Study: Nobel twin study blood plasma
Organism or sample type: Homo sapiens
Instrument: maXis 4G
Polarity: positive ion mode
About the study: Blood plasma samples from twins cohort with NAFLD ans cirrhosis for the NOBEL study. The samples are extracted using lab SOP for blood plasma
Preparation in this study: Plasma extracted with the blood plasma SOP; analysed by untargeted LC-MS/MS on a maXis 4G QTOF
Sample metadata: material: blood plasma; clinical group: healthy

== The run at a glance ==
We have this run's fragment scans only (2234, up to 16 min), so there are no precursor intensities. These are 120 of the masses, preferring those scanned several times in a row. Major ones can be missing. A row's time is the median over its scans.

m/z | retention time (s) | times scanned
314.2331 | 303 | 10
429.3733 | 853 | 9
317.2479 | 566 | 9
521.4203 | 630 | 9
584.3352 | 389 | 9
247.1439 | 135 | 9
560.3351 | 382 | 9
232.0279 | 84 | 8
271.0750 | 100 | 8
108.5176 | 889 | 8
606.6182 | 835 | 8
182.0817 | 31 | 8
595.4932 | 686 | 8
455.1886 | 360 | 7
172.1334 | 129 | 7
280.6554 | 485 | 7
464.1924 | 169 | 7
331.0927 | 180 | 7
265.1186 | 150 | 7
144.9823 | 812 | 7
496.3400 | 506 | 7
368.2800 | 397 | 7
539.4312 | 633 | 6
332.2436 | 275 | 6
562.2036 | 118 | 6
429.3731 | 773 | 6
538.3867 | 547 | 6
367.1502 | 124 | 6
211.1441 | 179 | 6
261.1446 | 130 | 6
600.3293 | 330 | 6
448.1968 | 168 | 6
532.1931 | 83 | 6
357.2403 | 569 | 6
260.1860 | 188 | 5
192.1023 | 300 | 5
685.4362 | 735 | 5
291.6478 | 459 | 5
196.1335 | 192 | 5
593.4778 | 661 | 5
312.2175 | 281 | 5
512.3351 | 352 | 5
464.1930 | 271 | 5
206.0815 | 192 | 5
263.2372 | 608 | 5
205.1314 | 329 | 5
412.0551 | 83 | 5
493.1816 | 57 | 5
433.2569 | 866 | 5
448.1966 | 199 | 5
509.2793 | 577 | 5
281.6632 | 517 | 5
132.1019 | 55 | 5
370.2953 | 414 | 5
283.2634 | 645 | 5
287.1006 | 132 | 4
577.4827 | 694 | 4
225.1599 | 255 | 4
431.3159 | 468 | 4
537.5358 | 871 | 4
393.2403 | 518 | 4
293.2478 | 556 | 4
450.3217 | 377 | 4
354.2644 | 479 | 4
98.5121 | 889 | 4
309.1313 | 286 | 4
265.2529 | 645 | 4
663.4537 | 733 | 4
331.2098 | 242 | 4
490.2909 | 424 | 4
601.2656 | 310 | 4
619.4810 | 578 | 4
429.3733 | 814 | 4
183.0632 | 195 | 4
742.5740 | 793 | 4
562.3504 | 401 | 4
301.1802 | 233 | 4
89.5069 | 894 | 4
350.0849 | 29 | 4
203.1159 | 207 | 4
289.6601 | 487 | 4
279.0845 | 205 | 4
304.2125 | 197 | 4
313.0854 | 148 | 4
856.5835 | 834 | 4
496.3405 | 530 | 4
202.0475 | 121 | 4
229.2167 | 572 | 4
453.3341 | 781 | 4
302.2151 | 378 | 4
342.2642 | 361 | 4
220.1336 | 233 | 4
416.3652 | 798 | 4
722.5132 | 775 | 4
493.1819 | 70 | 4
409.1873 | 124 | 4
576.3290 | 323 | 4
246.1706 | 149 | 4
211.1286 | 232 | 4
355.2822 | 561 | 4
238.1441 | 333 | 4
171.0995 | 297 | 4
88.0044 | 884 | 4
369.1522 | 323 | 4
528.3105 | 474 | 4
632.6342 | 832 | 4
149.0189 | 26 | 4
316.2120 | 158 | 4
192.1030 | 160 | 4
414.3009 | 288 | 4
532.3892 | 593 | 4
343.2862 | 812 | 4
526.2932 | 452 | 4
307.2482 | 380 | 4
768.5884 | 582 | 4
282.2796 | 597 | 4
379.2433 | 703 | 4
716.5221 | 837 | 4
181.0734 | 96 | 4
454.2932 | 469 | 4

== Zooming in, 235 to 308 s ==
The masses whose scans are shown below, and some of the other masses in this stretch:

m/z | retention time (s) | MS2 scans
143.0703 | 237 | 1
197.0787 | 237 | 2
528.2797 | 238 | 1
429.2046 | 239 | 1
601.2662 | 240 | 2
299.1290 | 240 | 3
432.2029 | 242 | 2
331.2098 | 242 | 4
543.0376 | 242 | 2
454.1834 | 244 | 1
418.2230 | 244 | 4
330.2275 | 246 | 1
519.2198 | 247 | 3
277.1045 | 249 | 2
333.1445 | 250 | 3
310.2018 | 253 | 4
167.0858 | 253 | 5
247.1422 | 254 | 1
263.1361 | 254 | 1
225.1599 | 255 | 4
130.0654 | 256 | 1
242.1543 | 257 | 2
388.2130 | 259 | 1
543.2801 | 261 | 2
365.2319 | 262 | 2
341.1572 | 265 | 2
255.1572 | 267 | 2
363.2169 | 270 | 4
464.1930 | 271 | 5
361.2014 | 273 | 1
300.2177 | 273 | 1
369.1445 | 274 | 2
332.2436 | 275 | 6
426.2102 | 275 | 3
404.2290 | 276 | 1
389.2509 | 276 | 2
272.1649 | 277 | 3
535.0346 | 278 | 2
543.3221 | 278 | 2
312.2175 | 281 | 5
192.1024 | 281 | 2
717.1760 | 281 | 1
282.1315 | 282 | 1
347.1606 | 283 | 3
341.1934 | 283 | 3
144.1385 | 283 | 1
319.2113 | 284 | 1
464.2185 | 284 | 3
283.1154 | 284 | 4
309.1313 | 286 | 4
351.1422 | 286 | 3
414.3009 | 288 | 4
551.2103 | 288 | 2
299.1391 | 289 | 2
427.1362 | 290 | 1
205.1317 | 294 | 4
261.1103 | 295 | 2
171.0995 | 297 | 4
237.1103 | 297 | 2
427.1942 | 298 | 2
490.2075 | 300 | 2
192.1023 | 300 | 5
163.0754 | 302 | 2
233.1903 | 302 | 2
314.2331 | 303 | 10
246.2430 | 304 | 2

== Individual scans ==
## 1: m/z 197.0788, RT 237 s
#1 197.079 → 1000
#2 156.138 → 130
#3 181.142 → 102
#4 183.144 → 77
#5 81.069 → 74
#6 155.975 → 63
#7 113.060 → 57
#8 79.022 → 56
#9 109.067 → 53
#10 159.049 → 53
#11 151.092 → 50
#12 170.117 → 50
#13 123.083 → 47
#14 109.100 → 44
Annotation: Fragments with one fitting formula: 113.060 C6H9O2+.

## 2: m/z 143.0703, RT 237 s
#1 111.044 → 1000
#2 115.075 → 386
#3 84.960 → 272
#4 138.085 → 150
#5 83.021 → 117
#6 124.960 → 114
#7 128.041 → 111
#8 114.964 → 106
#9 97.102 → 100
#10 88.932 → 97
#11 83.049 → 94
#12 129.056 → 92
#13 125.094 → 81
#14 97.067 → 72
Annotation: C7H11O3+; most likely C7H10O3 as [M+H]+. No structure assigned. Estimated probability 0.92.
Fragment ions:
- 83.049: C5H7O+ (C2H4O2 lost)
- 111.044: C6H7O2+ (CH4O lost)
- 115.075: C6H11O2+ (CO lost)
- 129.056: C6H9O3+ (CH2 lost)

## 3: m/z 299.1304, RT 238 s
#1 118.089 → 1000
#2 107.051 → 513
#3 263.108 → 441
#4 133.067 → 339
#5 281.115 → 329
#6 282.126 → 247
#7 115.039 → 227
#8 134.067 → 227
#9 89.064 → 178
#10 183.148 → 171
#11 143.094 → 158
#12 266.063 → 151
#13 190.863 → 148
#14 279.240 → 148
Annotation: Mass differences fit 2 H2O to 263.108. Fragments with one fitting formula: 115.039 C5H7O3+.

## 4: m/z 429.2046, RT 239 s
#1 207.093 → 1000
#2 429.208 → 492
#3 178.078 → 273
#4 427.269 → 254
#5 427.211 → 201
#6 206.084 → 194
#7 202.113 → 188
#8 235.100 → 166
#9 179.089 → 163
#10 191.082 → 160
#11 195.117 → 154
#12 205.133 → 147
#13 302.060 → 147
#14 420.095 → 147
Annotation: Unassigned.

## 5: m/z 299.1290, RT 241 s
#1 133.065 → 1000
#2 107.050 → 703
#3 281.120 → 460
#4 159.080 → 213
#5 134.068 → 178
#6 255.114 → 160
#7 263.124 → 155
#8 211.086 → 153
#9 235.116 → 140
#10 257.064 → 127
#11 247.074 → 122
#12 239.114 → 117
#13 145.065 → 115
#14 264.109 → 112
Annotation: Tentatively Enterolactone, O=C1OCC(Cc2cccc(O)c2)C1Cc1cccc(O)c1 or a related isomer (C18H18O4, [M+H]+). A better scan would help confirm this. Estimated probability 0.51.
Ranked candidates for C18H18O4 [M+H]+:
- 0.26 Enterolactone, O=C1OCC(Cc2cccc(O)c2)C1Cc1cccc(O)c1
- 0.74 none of these
Fragment ions:
- 107.050: C7H7O+ (C11H12O3 lost)
- 133.065: C9H9O+ (C9H10O3 lost)
- 145.065: C10H9O+ (C8H10O3 lost)
- 159.080: C11H11O+ (C7H8O3 lost)

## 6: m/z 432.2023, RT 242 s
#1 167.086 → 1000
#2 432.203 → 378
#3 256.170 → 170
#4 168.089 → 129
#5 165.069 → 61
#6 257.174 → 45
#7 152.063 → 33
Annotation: Diphenhydramine N-glucuronide, C23H30NO7, [M]+, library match (level 2). SMILES C[N+](C)(CCOC(c1ccccc1)c1ccccc1)C1OC(C(=O)O)C(O)C(O)C1O A positional isomer or stereoisomer could give the same spectrum.
Fragment ions:
- 165.069: C13H9+
- 167.086: C13H11+
- 256.170: C17H22NO+ (C6H8O6 lost)
- 432.203: C23H30NO7+ precursor

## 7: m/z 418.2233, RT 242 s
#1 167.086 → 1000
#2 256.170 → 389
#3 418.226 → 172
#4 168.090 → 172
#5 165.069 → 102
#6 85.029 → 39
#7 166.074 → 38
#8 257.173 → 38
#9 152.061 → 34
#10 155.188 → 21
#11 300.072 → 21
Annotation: Best ion formula, uncertain: C23H32NO6+. A better scan would help confirm this. Estimated probability 0.89.
Fragment ions:
- 165.069: C13H9+
- 167.086: C13H11+
- 256.170: C17H22NO+ (C6H10O5 lost)
- 418.226: C23H32NO6+ precursor

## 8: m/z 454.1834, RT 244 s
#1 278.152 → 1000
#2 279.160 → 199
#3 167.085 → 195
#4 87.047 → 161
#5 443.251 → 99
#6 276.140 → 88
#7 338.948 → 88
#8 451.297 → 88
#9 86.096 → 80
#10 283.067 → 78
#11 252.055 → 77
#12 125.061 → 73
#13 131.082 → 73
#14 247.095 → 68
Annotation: Best ion formula, uncertain: C23H29NNaO7+. Another ion of the same compound would help confirm this. Estimated probability 0.87.
Fragment ions:
- 86.096: C5H12N+
- 167.085: C13H11+
- 247.095: C12H16NaO4+
- 278.152: C17H21NNaO+ (C6H8O6 lost)
- 279.160: C16H23O4+ (C7H6NNaO3 lost)

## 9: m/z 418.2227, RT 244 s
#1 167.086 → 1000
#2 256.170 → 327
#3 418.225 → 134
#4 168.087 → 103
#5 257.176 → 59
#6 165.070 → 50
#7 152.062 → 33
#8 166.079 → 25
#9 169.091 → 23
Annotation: The ion is C23H32NO6+. Estimated probability 0.99.
Fragment ions:
- 165.070: C13H9+
- 167.086: C13H11+
- 256.170: C17H22NO+ (C6H10O5 lost)
- 418.225: C23H32NO6+ precursor

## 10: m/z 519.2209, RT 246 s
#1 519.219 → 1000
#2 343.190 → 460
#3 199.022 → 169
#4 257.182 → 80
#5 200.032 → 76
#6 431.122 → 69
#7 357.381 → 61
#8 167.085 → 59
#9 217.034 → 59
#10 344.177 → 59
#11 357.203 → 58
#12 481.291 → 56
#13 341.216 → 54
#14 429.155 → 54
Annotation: Best ion formula, uncertain: C25H36NaO10+.

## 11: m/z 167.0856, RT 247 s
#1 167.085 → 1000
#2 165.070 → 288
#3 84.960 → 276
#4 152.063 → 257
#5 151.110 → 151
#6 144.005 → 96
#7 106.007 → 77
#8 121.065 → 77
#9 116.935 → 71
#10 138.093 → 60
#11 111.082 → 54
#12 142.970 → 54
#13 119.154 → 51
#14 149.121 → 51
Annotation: Best ion formula, uncertain: C13H11+.

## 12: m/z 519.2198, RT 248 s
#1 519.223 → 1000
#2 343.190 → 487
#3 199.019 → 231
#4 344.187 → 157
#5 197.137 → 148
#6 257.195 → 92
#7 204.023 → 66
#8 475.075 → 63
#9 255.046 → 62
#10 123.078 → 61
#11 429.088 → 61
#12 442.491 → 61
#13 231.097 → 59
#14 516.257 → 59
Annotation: Best ion formula, uncertain: C25H36NaO10+.

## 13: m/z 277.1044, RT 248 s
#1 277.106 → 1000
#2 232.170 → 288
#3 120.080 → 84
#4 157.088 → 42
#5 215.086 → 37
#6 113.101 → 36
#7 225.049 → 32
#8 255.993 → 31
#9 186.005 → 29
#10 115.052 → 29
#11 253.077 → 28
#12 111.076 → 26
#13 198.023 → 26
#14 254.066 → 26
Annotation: No annotation.

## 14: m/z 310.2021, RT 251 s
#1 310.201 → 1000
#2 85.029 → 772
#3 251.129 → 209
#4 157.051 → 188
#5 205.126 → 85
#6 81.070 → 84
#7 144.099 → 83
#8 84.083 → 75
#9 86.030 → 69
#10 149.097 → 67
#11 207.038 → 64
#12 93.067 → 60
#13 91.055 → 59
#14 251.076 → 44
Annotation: The ion is C17H28NO4+. A better scan would help confirm this. Estimated probability 0.94.
Fragment ions:
- 81.070: C6H9+
- 85.029: C4H5O2+
- 91.055: C7H7+
- 149.097: C10H13O+ (C7H15NO3 lost)
- 157.051: C7H9O4+ (C10H19N lost)
- 251.129: C14H19O4+ (C3H9N lost)
- 310.201: C17H28NO4+ precursor

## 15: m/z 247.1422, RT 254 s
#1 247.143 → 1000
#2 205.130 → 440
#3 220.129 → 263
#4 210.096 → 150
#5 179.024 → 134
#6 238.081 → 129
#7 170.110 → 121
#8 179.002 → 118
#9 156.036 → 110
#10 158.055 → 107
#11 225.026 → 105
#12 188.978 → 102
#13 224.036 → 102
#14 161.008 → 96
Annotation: Best ion formula, uncertain: C12H20N2NaO2+. Another ion of the same compound would help confirm this.

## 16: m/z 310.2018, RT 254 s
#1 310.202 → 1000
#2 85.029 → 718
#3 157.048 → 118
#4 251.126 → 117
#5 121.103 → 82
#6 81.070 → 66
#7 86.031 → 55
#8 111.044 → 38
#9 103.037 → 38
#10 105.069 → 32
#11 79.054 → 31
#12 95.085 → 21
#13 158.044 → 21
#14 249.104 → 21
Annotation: The ion is C17H28NO4+. A better scan would help confirm this. Estimated probability 0.97.
Fragment ions:
- 79.054: C6H7+
- 81.070: C6H9+
- 85.029: C4H5O2+
- 111.044: C6H7O2+ (C11H21NO2 lost)
- 310.202: C17H28NO4+ precursor

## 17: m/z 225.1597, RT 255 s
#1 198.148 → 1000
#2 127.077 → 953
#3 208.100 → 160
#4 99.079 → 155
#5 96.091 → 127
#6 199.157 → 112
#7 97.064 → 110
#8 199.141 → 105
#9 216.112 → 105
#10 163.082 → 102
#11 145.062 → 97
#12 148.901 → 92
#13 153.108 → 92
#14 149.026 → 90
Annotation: Best ion formula, uncertain: C12H21N2O2+. A better scan would help confirm this.

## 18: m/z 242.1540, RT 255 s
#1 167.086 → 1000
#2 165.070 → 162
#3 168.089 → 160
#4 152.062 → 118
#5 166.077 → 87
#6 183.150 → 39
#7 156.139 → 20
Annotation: The ion is C16H20NO+. Estimated probability 1.00. Class: Benzene and substituted derivatives.
Fragment ions:
- 152.062: C12H8+•
- 165.070: C13H9+
- 167.086: C13H11+ (C3H9NO lost)

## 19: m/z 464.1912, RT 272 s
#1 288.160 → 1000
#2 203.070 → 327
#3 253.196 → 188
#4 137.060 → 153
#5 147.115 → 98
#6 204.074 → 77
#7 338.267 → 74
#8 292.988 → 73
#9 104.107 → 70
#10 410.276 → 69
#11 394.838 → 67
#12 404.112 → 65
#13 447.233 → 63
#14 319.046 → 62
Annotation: The ion is C23H30NO9+. A better scan would help confirm this. Estimated probability 0.91.
Fragment ions:
- 104.107: C5H14NO+
- 137.060: C8H9O2+
- 203.070: C12H11O3+
- 253.196: C19H25+
- 288.160: C17H22NO3+ (C6H8O6 lost)

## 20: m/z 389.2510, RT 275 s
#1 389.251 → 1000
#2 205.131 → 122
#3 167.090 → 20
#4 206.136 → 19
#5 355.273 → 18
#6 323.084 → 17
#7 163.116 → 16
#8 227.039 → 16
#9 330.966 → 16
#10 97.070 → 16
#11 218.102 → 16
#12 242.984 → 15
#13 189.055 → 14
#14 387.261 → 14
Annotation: Unknown.

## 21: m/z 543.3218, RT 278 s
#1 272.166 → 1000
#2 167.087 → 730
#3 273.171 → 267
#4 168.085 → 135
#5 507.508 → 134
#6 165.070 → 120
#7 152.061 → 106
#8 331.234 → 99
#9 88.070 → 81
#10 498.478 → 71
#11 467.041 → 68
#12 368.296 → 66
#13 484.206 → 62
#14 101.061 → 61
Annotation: Best ion formula, uncertain: C34H43N2O4+.

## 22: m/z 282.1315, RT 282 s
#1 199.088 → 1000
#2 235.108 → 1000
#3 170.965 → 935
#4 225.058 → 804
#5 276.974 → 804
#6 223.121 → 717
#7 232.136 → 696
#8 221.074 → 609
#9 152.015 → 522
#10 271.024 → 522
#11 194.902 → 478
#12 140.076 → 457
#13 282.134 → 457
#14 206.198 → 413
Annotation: Best ion formula, uncertain: C12H21NNaO5+. Another ion of the same compound would help confirm this. Some main peaks are unassigned, so the spectrum may be mixed.

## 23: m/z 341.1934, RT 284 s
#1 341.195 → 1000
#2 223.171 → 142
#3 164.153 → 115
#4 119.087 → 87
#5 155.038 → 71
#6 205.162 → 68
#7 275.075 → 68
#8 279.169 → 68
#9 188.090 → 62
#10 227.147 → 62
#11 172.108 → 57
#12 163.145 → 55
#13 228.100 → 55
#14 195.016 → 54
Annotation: Fragments with one fitting formula: 172.108 C7H14N3O2+, 163.145 C7H19N2O2+.

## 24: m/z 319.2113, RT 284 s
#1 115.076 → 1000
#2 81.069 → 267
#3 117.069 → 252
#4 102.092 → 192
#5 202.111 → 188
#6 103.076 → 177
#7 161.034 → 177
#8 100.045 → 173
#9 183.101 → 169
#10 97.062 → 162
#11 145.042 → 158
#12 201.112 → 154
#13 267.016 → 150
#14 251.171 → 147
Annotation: Fragments with one fitting formula: 102.092 C5H12NO+.

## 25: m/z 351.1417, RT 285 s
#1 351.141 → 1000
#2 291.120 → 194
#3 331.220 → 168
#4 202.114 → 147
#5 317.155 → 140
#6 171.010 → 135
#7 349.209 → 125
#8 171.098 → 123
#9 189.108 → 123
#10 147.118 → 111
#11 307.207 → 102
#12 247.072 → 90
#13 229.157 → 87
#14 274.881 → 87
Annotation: Best ion formula, uncertain: C16H24NaO7+.

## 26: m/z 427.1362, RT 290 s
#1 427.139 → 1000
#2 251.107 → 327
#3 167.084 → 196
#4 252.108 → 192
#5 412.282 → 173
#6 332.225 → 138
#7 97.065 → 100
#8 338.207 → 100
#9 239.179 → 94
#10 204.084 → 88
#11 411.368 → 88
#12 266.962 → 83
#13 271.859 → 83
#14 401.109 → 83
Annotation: Fragments with one fitting formula: 97.065 C6H9O+.

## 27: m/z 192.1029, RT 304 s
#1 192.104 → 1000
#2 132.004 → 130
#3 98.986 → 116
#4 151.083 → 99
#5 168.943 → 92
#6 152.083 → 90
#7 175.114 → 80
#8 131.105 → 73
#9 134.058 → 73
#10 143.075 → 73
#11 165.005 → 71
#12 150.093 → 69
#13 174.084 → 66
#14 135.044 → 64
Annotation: Mass differences fit C2H2O to 150.093.

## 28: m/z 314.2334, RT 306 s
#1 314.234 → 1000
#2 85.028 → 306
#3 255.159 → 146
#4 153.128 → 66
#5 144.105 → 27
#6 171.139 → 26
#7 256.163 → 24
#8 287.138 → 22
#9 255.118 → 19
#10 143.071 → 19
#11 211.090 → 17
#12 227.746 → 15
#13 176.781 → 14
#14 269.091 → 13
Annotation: The ion is C17H32NO4+. A better scan would help confirm this. Estimated probability 0.97.
Fragment ions:
- 85.028: C4H5O2+
- 143.071: C7H11O3+ (C10H21NO lost)
- 153.128: C10H17O+ (C7H15NO3 lost)
- 255.159: C14H23O4+ (C3H9N lost)
- 314.234: C17H32NO4+ precursor

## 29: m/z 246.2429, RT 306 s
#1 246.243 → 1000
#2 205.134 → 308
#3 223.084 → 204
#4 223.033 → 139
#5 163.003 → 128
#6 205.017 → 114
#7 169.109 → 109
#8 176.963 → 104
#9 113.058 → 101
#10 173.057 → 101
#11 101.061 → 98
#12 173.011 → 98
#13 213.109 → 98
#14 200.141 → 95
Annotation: Best ion formula, uncertain: C14H32NO2+. Some main peaks are unassigned, so the spectrum may be mixed.

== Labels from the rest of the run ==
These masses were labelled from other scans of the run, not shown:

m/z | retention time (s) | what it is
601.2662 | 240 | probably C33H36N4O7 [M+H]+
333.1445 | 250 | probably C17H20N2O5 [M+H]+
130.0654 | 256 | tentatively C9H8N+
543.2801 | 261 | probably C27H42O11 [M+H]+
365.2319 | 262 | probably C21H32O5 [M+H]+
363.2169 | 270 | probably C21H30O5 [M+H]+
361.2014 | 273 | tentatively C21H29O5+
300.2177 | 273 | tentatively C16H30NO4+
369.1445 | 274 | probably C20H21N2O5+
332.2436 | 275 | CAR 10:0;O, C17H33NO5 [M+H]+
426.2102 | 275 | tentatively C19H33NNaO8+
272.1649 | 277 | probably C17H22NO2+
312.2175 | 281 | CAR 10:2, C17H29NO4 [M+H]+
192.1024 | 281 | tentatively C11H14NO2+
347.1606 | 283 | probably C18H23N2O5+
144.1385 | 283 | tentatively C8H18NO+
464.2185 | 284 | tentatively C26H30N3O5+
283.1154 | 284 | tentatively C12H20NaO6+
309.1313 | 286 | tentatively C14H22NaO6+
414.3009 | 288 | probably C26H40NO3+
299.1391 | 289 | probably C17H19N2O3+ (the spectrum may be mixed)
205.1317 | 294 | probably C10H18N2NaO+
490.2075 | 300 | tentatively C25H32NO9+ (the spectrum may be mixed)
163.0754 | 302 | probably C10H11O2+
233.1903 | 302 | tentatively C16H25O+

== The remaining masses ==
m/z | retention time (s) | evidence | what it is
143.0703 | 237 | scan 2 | probably C7H10O3 [M+H]+
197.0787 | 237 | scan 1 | unassigned
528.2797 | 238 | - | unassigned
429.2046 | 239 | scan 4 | unassigned
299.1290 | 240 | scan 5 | tentatively Enterolactone or an isomer, C18H18O4 [M+H]+
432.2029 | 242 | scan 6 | putatively Diphenhydramine N-glucuronide, C23H30NO7 [M]+
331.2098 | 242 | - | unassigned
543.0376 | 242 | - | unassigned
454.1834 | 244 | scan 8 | tentatively C23H29NNaO7+
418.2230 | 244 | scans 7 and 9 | tentatively C23H32NO6+
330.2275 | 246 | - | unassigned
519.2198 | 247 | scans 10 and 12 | tentatively C25H36NaO10+
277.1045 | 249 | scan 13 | unassigned
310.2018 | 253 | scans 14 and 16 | probably C17H28NO4+
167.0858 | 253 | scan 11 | tentatively C13H11+
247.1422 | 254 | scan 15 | tentatively C12H20N2NaO2+
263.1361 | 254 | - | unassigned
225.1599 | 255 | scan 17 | tentatively C12H21N2O2+
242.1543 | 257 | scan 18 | C16H20NO+
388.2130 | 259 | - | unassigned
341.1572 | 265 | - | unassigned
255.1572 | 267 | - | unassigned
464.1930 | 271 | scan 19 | probably C23H30NO9+
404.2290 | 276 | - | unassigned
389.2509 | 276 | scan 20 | unassigned
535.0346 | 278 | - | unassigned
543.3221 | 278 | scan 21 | tentatively C34H43N2O4+
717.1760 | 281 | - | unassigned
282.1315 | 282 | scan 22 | tentatively C12H21NNaO5+ (the spectrum may be mixed)
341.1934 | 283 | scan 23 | unassigned
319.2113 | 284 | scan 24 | unassigned
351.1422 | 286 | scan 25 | tentatively C16H24NaO7+
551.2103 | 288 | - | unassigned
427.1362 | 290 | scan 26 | unassigned
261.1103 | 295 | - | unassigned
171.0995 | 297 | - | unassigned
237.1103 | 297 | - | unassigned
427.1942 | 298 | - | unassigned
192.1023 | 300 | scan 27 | unassigned
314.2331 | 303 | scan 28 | probably C17H32NO4+
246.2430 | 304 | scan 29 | tentatively C14H32NO2+ (the spectrum may be mixed)